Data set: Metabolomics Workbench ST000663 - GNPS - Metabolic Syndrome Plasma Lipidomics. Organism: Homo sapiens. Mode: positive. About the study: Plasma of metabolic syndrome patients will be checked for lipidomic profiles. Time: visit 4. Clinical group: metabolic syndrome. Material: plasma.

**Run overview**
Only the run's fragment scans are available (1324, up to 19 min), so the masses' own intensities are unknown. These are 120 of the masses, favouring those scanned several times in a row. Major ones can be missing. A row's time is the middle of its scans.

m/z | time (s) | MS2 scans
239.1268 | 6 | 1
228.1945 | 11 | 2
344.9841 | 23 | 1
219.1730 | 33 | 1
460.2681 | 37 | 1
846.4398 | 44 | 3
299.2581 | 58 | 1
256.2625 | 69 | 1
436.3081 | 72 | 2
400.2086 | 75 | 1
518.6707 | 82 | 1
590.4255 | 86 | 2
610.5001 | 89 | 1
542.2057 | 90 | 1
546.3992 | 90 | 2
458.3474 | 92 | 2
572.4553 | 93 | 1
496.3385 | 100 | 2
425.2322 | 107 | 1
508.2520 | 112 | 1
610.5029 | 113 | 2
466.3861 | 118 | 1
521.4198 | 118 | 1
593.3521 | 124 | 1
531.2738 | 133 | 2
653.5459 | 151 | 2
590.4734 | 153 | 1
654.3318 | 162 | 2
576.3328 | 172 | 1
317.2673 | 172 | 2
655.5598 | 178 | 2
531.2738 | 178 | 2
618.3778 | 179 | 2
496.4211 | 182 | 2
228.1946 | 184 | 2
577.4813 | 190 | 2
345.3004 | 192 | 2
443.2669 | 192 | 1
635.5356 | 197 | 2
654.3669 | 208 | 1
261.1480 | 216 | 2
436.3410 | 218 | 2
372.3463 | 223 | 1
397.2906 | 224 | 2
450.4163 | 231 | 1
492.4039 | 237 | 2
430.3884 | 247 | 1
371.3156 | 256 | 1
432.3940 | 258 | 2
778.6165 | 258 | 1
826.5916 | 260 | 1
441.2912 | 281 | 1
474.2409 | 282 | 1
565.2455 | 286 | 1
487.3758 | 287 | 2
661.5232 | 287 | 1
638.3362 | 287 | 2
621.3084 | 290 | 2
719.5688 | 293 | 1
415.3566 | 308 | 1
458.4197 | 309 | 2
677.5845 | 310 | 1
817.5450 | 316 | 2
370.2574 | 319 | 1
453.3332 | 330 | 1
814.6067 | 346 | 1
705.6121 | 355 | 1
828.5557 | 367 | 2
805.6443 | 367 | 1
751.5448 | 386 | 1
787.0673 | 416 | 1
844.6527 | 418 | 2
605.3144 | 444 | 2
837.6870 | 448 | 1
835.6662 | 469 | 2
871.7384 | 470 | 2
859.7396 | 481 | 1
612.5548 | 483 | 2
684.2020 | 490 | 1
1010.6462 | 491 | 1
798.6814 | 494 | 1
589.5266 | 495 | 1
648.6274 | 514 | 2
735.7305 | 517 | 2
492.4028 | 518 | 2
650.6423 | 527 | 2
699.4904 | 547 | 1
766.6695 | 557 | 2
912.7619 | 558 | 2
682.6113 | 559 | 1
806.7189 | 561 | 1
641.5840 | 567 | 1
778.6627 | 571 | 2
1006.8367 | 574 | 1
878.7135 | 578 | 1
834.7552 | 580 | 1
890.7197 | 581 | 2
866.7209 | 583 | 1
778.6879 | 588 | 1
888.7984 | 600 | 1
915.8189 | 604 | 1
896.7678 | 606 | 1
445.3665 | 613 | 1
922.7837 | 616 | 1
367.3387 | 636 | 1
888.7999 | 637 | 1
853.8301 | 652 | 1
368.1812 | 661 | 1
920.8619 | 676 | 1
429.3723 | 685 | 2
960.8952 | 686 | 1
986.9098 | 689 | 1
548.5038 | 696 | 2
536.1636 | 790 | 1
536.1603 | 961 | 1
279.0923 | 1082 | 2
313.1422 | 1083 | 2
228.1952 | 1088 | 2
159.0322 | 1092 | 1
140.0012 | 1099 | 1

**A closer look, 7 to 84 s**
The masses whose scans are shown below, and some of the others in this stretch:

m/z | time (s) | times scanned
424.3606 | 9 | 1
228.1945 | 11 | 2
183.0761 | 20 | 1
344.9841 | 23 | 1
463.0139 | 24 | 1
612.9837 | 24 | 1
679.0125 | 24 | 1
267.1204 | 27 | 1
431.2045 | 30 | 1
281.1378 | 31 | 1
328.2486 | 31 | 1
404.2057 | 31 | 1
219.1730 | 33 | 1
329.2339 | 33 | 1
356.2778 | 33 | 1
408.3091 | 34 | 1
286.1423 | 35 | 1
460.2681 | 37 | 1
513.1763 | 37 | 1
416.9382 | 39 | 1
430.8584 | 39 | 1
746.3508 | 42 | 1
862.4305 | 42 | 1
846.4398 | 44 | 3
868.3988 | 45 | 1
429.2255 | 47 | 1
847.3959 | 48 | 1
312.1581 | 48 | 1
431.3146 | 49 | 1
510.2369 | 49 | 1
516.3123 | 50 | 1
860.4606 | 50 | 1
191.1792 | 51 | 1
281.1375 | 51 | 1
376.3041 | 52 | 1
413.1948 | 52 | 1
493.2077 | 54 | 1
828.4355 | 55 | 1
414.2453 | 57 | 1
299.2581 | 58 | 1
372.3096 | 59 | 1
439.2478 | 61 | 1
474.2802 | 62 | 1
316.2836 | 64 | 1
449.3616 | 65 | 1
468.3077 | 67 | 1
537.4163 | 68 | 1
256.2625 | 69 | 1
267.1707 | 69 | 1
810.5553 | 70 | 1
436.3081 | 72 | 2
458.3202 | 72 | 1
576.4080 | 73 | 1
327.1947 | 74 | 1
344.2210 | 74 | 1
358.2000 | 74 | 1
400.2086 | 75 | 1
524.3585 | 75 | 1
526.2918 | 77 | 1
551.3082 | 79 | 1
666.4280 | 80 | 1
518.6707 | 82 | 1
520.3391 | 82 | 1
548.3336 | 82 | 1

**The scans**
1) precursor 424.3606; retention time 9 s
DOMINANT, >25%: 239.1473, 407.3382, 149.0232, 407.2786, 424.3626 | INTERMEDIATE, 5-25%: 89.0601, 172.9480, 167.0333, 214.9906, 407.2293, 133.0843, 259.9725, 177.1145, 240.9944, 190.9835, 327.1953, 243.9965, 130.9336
Tentative composition C22H50NO6+. This scan alone may not settle the call.

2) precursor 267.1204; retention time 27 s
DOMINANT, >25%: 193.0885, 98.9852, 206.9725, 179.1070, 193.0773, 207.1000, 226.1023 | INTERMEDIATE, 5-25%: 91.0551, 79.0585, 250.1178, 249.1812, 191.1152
Mass differences fit C2H4O2 to 207.1000. Small ions: 91.0551 C7H7+. Often a marker: 91.0551 (benzyl or tropylium); isomers are possible. Formula: undetermined. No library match.

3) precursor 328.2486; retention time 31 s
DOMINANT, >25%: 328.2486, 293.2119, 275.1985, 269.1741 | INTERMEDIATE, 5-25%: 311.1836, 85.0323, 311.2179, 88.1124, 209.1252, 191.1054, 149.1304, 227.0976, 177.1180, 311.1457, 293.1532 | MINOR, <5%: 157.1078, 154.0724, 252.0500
Tentative composition C18H34NO4+.
Fragment ions:
  88.1124 C5H14N+
  269.1741 C15H25O4+ loss of C3H9N
  293.2119 C18H29O3+ loss of H2O + NH3
  328.2486 precursor

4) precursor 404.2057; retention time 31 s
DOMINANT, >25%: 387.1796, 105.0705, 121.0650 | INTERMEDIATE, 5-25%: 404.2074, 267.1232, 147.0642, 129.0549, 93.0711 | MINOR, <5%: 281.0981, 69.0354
C22H30NO6+; most likely C22H26O6 as [M+NH4]+. No structure assigned.
Chance of each structure for C22H26O6 [M+NH4]+:
  Cc1ccc(C2OC3COC(c4ccc(C)cc4)OC3C(C(O)CO)O2)cc1: 0.47
  Cc1cccc(C2OC3COC(c4cccc(C)c4)OC3C(C(O)CO)O2)c1: 0.06
  Cc1ccccc1C1OC2COC(c3ccccc3C)OC2C(C(O)CO)O1: 0.05
  Cc1ccc(C2OCC(C3OC(c4ccc(C)cc4)OC3C(O)CO)O2)cc1: 0.04
  not listed: 0.38
Fragment ions:
  105.0705 C8H9+
  121.0650 C8H9O+
  129.0549 C6H9O3+
  147.0642 C6H11O4+
  267.1232 C14H19O5+
  387.1796 C22H27O6+ loss of NH3
  404.2074 precursor

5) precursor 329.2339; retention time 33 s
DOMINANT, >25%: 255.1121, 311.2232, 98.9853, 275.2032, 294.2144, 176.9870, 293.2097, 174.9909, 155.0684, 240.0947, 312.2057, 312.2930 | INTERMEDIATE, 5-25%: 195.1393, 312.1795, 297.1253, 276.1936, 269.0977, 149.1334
Mass differences fit H2O to 311.2232, 3 H2O to 275.2032. Small ions: 149.1334 C11H17+. Formula: undetermined. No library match.

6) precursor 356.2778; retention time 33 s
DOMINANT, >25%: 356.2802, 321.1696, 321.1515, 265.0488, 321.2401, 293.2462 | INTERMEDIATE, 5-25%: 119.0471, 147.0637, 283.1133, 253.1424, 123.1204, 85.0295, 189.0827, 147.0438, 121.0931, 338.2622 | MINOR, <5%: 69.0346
Tentative composition C20H38NO4+. This scan alone may not settle the call.

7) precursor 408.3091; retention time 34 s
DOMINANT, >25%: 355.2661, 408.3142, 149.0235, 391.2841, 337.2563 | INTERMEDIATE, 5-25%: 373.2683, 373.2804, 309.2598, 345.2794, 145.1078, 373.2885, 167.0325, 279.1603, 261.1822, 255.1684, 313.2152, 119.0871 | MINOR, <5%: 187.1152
The ion is C24H42NO4+. This scan alone may not settle the call.

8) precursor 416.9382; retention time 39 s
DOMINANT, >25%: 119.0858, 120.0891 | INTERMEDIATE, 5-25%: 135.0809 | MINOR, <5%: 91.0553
Small ions: 135.0809 C9H11O+, 119.0858 C9H11+. Formula: undetermined. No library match.

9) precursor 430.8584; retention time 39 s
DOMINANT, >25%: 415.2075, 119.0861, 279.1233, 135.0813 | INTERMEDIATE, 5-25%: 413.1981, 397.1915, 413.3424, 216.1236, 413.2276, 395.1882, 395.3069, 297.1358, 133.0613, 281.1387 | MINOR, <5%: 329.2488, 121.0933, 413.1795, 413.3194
Small ions: 135.0813 C9H11O+, 119.0861 C9H11+. Formula: undetermined. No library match.

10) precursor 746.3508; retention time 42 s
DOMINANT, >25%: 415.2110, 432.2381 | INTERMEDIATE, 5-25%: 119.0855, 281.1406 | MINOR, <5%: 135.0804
Small ions: 119.0855 C9H11+. Tentative formulas, best first: C35H57NO14P+ 0.09. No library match.

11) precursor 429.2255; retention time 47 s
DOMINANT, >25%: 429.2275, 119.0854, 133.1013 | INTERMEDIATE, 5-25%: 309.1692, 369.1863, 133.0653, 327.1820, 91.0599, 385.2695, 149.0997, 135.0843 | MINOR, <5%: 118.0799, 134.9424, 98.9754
The ion is C25H33O6+.
Fragment ions:
  119.0854 C9H11+
  133.0653 C9H9O+
  133.1013 C10H13+
  309.1692 C17H25O5+
  327.1820 C17H27O6+
  429.2275 precursor

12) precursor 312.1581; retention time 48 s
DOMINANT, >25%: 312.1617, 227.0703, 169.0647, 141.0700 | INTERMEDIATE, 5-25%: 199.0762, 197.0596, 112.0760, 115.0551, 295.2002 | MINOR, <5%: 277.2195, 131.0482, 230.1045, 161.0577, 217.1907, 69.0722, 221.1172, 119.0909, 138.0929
[M+H]+ of C19H21NO3, probably Piperettine, O=C(C=CC=CC=Cc1ccc2c(c1)OCO2)N1CCCCC1. Likely class: Benzodioxoles.
Chance of each structure for C19H21NO3 [M+H]+:
  Piperettine, O=C(C=CC=CC=Cc1ccc2c(c1)OCO2)N1CCCCC1: 0.71
  not listed: 0.29
Fragment ions:
  112.0760 C6H10NO+ from *C(=O)N1CCCCC1
  115.0551 C9H7+
  131.0482 C9H7O+
  141.0700 C11H9+
  169.0647 C12H9O+
  197.0596 C13H9O2+
  199.0762 C13H11O2+ from *C=CC=CC=Cc1ccc2c(c1)OCO2
  221.1172 C13H17O3+ loss of C6H5N
  227.0703 C14H11O3+ from *C(=O)C=CC=CC=Cc1ccc2c(c1)OCO2
  312.1617 precursor

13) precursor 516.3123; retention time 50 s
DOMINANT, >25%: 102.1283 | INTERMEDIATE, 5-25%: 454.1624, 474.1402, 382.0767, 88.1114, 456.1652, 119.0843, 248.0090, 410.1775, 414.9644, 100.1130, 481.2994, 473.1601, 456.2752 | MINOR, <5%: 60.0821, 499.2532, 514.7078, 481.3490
Small ions: 102.1283 C6H16N+, 100.1130 C6H14N+, 88.1114 C5H14N+. Formula: undetermined. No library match.

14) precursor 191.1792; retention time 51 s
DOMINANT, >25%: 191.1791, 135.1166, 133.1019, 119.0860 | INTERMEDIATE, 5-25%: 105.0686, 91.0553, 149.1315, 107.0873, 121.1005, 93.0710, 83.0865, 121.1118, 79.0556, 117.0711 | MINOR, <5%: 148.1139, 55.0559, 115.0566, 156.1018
The ion is C14H23+.
Fragment ions:
  83.0865 C6H11+
  91.0553 C7H7+
  93.0710 C7H9+ loss of C7H14
  119.0860 C9H11+ loss of C5H12
  121.1005 C9H13+ loss of C5H10
  133.1019 C10H13+ loss of C4H10
  135.1166 C10H15+ loss of C4H8
  149.1315 C11H17+ loss of C3H6
  191.1791 precursor

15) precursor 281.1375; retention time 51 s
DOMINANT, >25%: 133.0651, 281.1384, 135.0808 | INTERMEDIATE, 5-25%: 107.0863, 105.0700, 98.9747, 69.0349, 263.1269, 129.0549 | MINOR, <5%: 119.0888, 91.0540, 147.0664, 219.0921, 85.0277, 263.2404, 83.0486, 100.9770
The ion is C15H21O5+.
Fragment ions:
  105.0700 C8H9+
  107.0863 C8H11+
  129.0549 C6H9O3+
  133.0651 C9H9O+
  135.0808 C9H11O+
  263.1269 C15H19O4+ loss of H2O
  281.1384 precursor

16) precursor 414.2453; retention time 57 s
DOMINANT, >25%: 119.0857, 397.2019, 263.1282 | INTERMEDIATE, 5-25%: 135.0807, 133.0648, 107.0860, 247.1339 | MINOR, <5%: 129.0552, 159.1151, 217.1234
Small ions: 119.0857 C9H11+, 107.0860 C8H11+. Formula: undetermined. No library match.

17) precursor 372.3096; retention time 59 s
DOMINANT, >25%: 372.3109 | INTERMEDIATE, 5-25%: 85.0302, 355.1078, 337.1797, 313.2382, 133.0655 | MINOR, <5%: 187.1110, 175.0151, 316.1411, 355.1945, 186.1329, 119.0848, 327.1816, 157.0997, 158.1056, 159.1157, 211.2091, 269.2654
Tentative composition C21H42NO4+.

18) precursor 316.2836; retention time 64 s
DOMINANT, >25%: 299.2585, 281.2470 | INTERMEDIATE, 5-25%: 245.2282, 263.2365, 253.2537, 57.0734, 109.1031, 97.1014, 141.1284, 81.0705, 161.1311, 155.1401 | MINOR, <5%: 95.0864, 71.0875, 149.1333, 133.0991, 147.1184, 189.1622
C18H38NO3+; most likely C18H34O3 as [M+NH4]+. No structure assigned. Likely class: Fatty Acyls.
Chance of each structure for C18H34O3 [M+NH4]+:
  10-Oxooctadecanoic acid, CCCCCCCCC(=O)CCCCCCCCC(=O)O: 0.19
  FA 18:1+1O, CCCCCCCCC1OC1CCCCCCCC(=O)O: 0.13
  9-Oxooctadecanoic acid, CCCCCCCCCC(=O)CCCCCCCC(=O)O: 0.10
  8-oxo-octadecanoic acid, CCCCCCCCCCC(=O)CCCCCCC(=O)O: 0.03
  12-Oxooctadecanoic acid, CCCCCCC(=O)CCCCCCCCCCC(=O)O: 0.03
  not listed: 0.52
Fragment ions:
  81.0705 C6H9+
  95.0864 C7H11+
  97.1014 C7H13+
  141.1284 C9H17O+
  149.1333 C11H17+
  245.2282 C18H29+
  253.2537 C17H33O+ loss of CH5NO2
  263.2365 C18H31O+ loss of 2 H2O + NH3
  281.2470 C18H33O2+ loss of H2O + NH3
  299.2585 C18H35O3+ loss of NH3

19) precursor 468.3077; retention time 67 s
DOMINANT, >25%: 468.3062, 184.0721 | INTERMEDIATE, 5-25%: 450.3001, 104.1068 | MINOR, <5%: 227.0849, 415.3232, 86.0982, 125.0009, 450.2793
Lipid: LPC 14:0 (C22H46NO7P, [M+H]+).
Fragment ions:
  104.1068 C5H14NO+
  125.0009 C2H6O4P+
  450.3001 C22H45NO6P+ loss of H2O
  468.3062 precursor

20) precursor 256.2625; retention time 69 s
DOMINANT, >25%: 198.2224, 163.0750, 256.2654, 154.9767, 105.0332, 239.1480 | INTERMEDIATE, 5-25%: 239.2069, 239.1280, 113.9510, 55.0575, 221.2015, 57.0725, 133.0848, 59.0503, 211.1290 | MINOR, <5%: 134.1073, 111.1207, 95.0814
Tentative composition C16H34NO+. This spectrum alone may not be enough to confirm it.

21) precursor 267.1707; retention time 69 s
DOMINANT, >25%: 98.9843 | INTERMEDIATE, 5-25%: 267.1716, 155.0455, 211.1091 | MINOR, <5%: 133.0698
C12H27O4P, seen as [M+H]+; assigned to Tributyl phosphate, CCCCOP(=O)(OCCCC)OCCCC. Likely class: Organic phosphoric acids and derivatives.
Chance of each structure for C12H27O4P [M+H]+:
  Tributyl phosphate, CCCCOP(=O)(OCCCC)OCCCC: 0.92
  not listed: 0.08
Fragment ions:
  98.9843 H4O4P+
  211.1091 C8H20O4P+ from *OP(=O)(OCCCC)OCCCC
  267.1716 precursor

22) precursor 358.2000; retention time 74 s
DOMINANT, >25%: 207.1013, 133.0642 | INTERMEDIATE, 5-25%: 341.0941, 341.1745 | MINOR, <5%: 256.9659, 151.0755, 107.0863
C21H28NO4+; most likely C21H24O4 as [M+NH4]+. No structure assigned. Likely class: Benzene and substituted derivatives.
Fragment ions:
  133.0642 C9H9O+
  151.0755 C9H11O2+
  207.1013 C12H15O3+
  341.1745 C21H25O4+ loss of NH3

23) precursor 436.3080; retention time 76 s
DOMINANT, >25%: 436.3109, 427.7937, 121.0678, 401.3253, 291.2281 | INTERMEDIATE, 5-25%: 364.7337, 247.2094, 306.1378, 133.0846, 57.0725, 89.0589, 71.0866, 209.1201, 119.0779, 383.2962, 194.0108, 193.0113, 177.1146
Small ions: 89.0589 C4H9O2+, 71.0866 C5H11+. Often a marker: 89.0589 (polyethylene glycol unit); isomers are possible. Formula: undetermined. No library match.

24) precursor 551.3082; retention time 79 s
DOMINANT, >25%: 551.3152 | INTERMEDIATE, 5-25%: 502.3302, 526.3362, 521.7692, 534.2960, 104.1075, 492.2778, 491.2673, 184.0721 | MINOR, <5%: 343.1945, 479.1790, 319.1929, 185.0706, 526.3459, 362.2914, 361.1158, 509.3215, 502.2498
Small ions: 104.1075 C5H14NO+. Often a marker: 104.1075 (choline); isomers are possible. Formula: undetermined. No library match.

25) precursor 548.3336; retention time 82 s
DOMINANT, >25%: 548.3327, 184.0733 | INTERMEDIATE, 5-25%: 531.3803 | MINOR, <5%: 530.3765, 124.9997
Tentative composition C27H51NO8P+.
Fragment ions:
  184.0733 C5H15NO4P+
  548.3327 precursor

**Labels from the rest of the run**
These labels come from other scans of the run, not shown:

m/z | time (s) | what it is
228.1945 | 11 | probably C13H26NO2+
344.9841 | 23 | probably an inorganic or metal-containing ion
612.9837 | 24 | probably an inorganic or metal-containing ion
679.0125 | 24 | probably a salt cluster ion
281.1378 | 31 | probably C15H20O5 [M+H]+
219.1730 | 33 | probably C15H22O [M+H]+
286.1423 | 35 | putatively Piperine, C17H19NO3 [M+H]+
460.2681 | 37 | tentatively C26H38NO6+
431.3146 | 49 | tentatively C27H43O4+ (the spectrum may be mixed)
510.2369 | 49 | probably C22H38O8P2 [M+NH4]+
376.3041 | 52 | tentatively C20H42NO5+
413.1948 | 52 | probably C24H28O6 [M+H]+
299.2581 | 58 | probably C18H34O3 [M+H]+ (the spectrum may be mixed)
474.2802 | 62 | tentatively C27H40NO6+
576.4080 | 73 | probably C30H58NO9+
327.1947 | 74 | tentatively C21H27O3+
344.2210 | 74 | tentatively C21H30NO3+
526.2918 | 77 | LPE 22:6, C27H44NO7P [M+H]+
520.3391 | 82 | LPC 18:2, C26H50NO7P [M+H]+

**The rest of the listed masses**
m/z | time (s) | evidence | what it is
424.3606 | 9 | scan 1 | tentatively C22H50NO6+
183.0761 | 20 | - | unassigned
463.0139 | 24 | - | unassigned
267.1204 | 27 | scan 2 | unassigned
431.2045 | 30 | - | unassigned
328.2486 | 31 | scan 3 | tentatively C18H34NO4+
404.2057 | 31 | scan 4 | probably C22H26O6 [M+NH4]+
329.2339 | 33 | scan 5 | unassigned
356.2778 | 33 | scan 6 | tentatively C20H38NO4+
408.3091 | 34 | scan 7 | probably C24H42NO4+
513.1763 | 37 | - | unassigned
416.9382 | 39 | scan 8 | unassigned
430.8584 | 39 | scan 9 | unassigned
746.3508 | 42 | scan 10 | unassigned
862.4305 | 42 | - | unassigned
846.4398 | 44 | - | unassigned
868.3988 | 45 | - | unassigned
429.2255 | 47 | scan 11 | C25H33O6+
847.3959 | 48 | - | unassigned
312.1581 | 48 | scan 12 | likely Piperettine, C19H21NO3 [M+H]+
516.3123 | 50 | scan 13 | unassigned
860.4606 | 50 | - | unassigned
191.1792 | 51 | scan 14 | C14H23+
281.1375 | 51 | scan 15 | C15H21O5+
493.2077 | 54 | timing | probably [M+H]+ of the molecule that gives 510.2369 (C22H38O8P2)
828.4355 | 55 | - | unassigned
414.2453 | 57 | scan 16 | unassigned
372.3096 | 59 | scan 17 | tentatively C21H42NO4+
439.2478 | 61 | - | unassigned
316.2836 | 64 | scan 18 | probably C18H34O3 [M+NH4]+
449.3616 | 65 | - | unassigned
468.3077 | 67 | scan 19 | LPC 14:0, C22H46NO7P [M+H]+
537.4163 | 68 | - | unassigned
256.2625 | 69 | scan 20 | tentatively C16H34NO+
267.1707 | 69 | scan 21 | Tributyl phosphate, C12H27O4P [M+H]+, usually a lab contaminant
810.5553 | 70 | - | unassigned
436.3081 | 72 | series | probably an ethoxylated polymer, one of a series 44.026 Da apart in neutral mass
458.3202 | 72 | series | probably an ethoxylated polymer, one of a series 44.026 Da apart in neutral mass
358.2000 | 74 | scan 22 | probably C21H24O4 [M+NH4]+
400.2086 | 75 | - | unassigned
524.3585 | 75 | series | probably an ethoxylated polymer, one of a series 44.026 Da apart in neutral mass
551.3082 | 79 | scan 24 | unassigned
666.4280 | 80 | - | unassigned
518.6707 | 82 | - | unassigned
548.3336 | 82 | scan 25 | tentatively C27H51NO8P+

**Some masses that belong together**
- At 49 s, 2 masses probably come from one molecule, C22H38O8P2: 510.2369 [M+NH4]+ and 493.2077 [M+H]+.